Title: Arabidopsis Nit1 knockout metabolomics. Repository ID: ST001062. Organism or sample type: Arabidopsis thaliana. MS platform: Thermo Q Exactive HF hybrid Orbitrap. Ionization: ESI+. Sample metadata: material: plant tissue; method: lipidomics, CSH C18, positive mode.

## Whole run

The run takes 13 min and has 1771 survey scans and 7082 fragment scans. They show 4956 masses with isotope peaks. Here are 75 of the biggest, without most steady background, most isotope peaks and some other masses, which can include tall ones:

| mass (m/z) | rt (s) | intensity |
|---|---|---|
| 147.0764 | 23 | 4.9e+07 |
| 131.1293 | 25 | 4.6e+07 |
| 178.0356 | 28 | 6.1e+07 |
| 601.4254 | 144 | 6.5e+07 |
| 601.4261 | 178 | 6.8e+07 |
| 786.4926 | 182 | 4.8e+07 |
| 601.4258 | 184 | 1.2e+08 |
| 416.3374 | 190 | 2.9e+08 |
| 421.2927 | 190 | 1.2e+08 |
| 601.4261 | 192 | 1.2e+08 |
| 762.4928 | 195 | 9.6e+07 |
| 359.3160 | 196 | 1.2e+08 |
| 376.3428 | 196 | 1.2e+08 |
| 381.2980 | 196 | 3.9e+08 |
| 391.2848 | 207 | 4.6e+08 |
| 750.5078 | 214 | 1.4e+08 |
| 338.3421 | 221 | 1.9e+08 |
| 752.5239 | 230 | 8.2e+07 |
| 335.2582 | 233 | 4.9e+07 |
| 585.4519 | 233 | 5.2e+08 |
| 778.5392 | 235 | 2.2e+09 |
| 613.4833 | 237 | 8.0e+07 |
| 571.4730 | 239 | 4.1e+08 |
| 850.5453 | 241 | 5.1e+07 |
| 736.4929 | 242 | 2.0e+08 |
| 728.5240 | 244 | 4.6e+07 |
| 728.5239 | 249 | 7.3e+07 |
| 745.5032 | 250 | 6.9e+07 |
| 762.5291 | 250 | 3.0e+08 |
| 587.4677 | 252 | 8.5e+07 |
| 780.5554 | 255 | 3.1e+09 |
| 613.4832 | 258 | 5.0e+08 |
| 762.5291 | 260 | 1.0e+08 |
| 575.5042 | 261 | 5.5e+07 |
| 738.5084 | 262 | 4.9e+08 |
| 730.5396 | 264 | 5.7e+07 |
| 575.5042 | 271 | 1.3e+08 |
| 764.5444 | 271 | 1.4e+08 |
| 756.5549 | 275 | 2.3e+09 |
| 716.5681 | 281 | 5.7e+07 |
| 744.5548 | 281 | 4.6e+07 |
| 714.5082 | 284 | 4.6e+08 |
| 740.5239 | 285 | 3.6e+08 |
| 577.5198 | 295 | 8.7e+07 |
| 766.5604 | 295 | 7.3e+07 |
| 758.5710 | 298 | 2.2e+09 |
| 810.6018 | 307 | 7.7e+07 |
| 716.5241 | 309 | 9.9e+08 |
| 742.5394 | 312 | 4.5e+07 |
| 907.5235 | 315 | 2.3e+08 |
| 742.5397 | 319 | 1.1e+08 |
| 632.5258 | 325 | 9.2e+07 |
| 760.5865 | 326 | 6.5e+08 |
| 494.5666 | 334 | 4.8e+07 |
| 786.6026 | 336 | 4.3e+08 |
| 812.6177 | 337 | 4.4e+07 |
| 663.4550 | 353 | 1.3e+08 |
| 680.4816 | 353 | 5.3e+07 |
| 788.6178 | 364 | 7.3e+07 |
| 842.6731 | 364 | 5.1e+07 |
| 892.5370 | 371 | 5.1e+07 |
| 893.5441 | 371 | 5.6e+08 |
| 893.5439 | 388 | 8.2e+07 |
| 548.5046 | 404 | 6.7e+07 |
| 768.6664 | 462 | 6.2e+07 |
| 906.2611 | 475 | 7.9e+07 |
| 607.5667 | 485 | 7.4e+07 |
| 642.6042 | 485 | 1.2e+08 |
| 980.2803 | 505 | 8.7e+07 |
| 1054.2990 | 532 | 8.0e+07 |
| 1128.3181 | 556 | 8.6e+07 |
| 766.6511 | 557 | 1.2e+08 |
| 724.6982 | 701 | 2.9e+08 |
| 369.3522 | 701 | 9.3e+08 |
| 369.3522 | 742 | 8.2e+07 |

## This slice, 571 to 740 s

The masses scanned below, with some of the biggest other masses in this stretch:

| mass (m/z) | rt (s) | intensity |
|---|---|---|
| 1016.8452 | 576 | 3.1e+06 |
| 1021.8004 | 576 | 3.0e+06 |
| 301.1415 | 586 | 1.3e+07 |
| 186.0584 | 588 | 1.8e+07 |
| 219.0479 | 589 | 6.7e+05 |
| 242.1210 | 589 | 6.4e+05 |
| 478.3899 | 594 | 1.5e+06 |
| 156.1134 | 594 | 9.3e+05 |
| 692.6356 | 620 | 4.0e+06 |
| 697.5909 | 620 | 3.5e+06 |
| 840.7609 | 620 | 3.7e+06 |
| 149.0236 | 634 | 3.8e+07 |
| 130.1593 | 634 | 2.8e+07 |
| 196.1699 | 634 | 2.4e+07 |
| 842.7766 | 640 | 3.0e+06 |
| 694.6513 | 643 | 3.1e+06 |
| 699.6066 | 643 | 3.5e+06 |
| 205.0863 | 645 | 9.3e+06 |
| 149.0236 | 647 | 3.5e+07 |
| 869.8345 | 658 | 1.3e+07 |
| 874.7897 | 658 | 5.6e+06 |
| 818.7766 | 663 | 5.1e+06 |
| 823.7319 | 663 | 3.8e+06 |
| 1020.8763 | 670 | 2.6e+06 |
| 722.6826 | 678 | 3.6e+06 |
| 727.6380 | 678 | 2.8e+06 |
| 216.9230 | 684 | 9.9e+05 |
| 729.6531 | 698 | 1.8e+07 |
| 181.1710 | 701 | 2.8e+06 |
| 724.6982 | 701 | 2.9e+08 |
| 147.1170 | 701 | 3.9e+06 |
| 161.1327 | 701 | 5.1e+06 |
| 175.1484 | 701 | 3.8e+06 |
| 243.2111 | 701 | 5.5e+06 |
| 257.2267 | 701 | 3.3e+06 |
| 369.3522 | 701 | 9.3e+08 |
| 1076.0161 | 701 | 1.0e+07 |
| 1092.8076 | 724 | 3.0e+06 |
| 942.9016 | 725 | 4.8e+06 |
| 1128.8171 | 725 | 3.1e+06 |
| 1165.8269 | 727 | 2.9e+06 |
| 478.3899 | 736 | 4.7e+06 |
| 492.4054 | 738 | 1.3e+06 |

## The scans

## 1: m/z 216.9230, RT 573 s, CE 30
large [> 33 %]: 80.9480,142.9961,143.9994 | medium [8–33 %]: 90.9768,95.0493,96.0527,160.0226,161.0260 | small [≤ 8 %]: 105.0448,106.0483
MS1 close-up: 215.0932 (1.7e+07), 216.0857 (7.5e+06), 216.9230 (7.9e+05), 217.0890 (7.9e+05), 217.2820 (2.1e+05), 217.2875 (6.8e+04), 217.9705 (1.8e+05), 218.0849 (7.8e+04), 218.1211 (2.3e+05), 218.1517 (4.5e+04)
Probably not a sample metabolite as such: salt cluster ion, C2O2ClF3Na3+. The spectrum may be mixed.

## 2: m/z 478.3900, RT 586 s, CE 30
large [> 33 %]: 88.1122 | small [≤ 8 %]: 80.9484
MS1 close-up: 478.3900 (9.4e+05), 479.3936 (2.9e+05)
Tentative composition C29H52NO4+. Likely class: Steroids and steroid derivatives.
Peaks: 88.1122 = C5H14N+

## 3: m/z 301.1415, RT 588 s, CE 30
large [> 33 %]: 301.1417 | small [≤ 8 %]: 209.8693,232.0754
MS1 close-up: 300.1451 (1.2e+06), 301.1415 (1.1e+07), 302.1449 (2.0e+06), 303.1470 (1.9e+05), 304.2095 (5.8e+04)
Tentative composition C16H22NaO4+. A better scan would help confirm this.

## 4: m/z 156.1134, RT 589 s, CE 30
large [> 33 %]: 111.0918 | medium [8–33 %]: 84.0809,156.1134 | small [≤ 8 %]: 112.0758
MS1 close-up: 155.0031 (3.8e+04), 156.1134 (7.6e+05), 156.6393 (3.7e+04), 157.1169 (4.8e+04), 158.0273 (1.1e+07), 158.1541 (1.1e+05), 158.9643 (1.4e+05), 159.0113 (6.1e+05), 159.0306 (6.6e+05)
C7H14N3O+; most likely C7H13N3O as [M+H]+. No structure assigned. Likely class: Carboxylic acids and derivatives.
Peaks: 156.1134 = C7H14N3O+ precursor | 112.0758 = C6H10NO+ (loss of CH4N2) | 111.0918 = C6H11N2+ (loss of CH3NO) | 84.0809 = C5H10N+ (loss of C2H4N2O)

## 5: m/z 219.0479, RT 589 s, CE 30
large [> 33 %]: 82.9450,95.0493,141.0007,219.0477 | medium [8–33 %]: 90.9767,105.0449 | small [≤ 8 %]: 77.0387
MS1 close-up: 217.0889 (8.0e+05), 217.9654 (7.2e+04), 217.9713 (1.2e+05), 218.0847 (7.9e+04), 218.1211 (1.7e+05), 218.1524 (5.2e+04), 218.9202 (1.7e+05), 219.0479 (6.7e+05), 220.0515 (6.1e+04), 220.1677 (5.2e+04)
[M+H]+ of C12H10O2S; probably Diphenylsulfone, O=S(=O)(c1ccccc1)c1ccccc1 or a near isomer. Likely class: Benzene and substituted derivatives.
Candidates for C12H10O2S [M+H]+, with the chance of each: Diphenylsulfone, O=S(=O)(c1ccccc1)c1ccccc1 45% | none of these 55%
Peaks: 219.0477 = C12H11O2S+ precursor | 141.0007 = C6H5O2S+ (loss of C6H6) | 95.0493 = C6H7O+ (loss of C6H4OS) | 77.0387 = C6H5+ (loss of C6H6O2S)

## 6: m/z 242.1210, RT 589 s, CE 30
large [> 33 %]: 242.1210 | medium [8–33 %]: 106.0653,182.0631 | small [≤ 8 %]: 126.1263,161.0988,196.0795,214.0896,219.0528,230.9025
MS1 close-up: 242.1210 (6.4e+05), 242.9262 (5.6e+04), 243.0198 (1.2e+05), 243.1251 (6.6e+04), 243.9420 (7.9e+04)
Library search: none. Candidate ion formulas, none certain: C12H20NO2S+, score 0.77. If right, neutral C12H19NO2S, [M+H]+. If C12H20NO2S+: assigned product ions: 214.0896 C10H16NO2S+, 196.0795 C10H14NOS+, 182.0631 C9H12NOS+, 106.0653 C7H8N+. Precursor loses C2H4 to 214.0896, C2H6O to 196.0795.

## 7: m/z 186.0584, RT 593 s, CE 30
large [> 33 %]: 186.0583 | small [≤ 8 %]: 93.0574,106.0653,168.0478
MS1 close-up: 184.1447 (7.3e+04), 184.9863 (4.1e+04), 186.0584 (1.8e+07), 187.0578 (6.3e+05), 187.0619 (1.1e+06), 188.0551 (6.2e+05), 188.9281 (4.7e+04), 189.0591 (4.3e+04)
Tentative composition C8H12NO2S+. This spectrum alone may not be enough to confirm it.
Peaks: 186.0583 = C8H12NO2S+ precursor | 168.0478 = C8H10NOS+ (loss of H2O) | 106.0653 = C7H8N+ (loss of CH4O2S) | 93.0574 = C6H7N+•

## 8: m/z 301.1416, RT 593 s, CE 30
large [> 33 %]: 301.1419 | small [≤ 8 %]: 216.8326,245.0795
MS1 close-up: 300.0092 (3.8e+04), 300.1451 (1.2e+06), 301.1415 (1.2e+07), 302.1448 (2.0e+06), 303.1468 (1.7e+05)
Ion formula C16H22NaO4+; adduct and structure open. A better scan would help confirm this.

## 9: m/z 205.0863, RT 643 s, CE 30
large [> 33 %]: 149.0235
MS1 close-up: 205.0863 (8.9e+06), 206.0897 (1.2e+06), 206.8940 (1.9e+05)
Ion formula C12H13O3+; adduct and structure open.
Peaks: 149.0235 = C8H5O3+ (loss of C4H8)

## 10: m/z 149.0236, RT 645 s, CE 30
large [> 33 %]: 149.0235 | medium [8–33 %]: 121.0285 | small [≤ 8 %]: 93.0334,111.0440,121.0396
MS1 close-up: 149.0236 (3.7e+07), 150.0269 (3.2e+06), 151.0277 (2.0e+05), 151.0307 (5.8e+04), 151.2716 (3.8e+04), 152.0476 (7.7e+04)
Ion formula C8H5O3+; adduct and structure open.
Peaks: 149.0235 = C8H5O3+ precursor | 121.0285 = C7H5O2+ (loss of CO) | 93.0334 = C6H5O+ (loss of C2O2)

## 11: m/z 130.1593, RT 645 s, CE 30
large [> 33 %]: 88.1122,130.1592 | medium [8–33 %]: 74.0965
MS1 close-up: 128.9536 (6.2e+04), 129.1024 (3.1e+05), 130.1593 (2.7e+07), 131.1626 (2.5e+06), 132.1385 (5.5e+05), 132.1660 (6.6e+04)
Ion formula C8H20N+; adduct and structure open. Likely class: Organonitrogen compounds.
Peaks: 130.1592 = C8H20N+ precursor | 88.1122 = C5H14N+ (loss of C3H6) | 74.0965 = C4H12N+ (loss of C4H8)

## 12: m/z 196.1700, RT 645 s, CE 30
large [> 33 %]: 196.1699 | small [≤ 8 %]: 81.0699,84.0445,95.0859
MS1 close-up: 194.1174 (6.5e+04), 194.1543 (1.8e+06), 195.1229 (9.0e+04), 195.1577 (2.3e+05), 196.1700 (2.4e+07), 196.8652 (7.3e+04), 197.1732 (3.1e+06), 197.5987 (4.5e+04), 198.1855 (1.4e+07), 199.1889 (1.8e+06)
Ion formula C12H22NO+; adduct and structure open.
Peaks: 196.1699 = C12H22NO+ precursor | 95.0859 = C7H11+ (loss of C5H11NO) | 84.0445 = C4H6NO+ (loss of C8H16) | 81.0699 = C6H9+ (loss of C6H13NO)

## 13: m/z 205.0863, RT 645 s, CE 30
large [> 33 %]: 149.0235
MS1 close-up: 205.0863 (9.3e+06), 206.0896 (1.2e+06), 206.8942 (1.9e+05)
Ion formula C12H13O3+; adduct and structure open.
Candidates, with the chance of each: 4-acetyl-2-prop-2-enoxybenzaldehyde, C=CCOc1cc(C(C)=O)ccc1C=O as [M+H]+ 7% | Monobutyl phthalate, CCCCOC(=O)c1ccccc1C(=O)O as [M+H-H2O]+ 4% | none of these 89%
Peaks: 149.0235 = C8H5O3+ (loss of C4H8)

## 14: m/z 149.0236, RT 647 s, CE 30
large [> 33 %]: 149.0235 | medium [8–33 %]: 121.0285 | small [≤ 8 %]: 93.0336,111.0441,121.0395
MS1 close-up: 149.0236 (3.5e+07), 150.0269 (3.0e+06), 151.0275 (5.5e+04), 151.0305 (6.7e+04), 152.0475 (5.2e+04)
Ion formula C8H5O3+; adduct and structure open.
Peaks: 149.0235 = C8H5O3+ precursor | 121.0285 = C7H5O2+ (loss of CO) | 93.0336 = C6H5O+ (loss of C2O2)

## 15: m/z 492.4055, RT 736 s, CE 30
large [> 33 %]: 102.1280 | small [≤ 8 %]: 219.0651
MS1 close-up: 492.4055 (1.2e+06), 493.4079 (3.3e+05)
Tentative composition C30H54NO4+.
Peaks: 102.1280 = C6H16N+

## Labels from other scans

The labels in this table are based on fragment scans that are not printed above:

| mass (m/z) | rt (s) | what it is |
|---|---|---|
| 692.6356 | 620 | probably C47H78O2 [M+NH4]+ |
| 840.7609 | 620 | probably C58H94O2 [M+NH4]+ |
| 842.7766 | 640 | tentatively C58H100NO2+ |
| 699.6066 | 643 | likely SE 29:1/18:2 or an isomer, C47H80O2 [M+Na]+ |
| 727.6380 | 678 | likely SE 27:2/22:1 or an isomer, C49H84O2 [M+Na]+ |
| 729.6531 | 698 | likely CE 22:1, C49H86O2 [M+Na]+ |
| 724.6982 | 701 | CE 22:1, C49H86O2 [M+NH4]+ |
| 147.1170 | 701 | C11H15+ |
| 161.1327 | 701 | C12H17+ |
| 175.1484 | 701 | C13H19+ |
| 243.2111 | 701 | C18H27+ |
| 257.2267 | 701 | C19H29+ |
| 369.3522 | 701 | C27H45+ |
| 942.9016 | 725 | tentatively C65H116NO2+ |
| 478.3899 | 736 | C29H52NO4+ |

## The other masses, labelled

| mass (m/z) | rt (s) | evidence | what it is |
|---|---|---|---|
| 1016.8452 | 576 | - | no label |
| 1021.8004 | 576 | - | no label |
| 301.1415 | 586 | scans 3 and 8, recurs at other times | tentatively C16H22NaO4+ (perhaps background, or a peak's tail) |
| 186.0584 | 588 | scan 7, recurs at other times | tentatively C8H12NO2S+ (perhaps background, or a peak's tail) |
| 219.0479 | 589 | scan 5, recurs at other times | likely Diphenylsulfone or an isomer, C12H10O2S [M+H]+, usually a lab contaminant (perhaps background, or a peak's tail) |
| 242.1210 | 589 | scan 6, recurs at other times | no label (perhaps background, or a peak's tail) |
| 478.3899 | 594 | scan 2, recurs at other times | tentatively C29H52NO4+ (perhaps background, or a peak's tail) |
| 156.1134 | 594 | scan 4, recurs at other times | probably C7H13N3O [M+H]+ (perhaps background, or a peak's tail) |
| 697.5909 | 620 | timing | probably [M+Na]+ of the molecule that gives 692.6356 (C47H78O2) |
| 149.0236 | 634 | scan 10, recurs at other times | C8H5O3+ (perhaps background, or a peak's tail) |
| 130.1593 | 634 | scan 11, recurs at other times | C8H20N+ (perhaps background, or a peak's tail) |
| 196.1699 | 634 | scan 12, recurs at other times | C12H22NO+ (perhaps background, or a peak's tail) |
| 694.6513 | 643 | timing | probably [M+NH4]+ of the molecule that gives 699.6066 (likely SE 29:1/18:2 or an isomer) |
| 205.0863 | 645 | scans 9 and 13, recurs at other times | C12H13O3+ (perhaps background, or a peak's tail) |
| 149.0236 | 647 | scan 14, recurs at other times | C8H5O3+ (perhaps background, or a peak's tail) |
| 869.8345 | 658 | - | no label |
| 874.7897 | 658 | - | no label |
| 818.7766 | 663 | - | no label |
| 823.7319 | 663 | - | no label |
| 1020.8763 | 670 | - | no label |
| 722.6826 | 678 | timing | probably [M+NH4]+ of the molecule that gives 727.6380 (likely SE 27:2/22:1 or an isomer) |
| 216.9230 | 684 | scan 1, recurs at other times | probably a salt cluster ion (perhaps background, or a peak's tail) |
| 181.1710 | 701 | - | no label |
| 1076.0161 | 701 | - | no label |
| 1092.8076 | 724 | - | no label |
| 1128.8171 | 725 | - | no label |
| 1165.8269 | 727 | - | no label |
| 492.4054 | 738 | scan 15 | tentatively C30H54NO4+ |

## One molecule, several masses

- At 620 s, 2 masses probably come from one molecule, C47H78O2: 692.6356 [M+NH4]+ and 697.5909 [M+Na]+.
- At 643 s, 2 masses probably come from one molecule, likely SE 29:1/18:2 or an isomer (C47H80O2): 699.6066 [M+Na]+ and 694.6513 [M+NH4]+.
- At 678 s, 2 masses probably come from one molecule, likely SE 27:2/22:1 or an isomer (C49H84O2): 727.6380 [M+Na]+ and 722.6826 [M+NH4]+.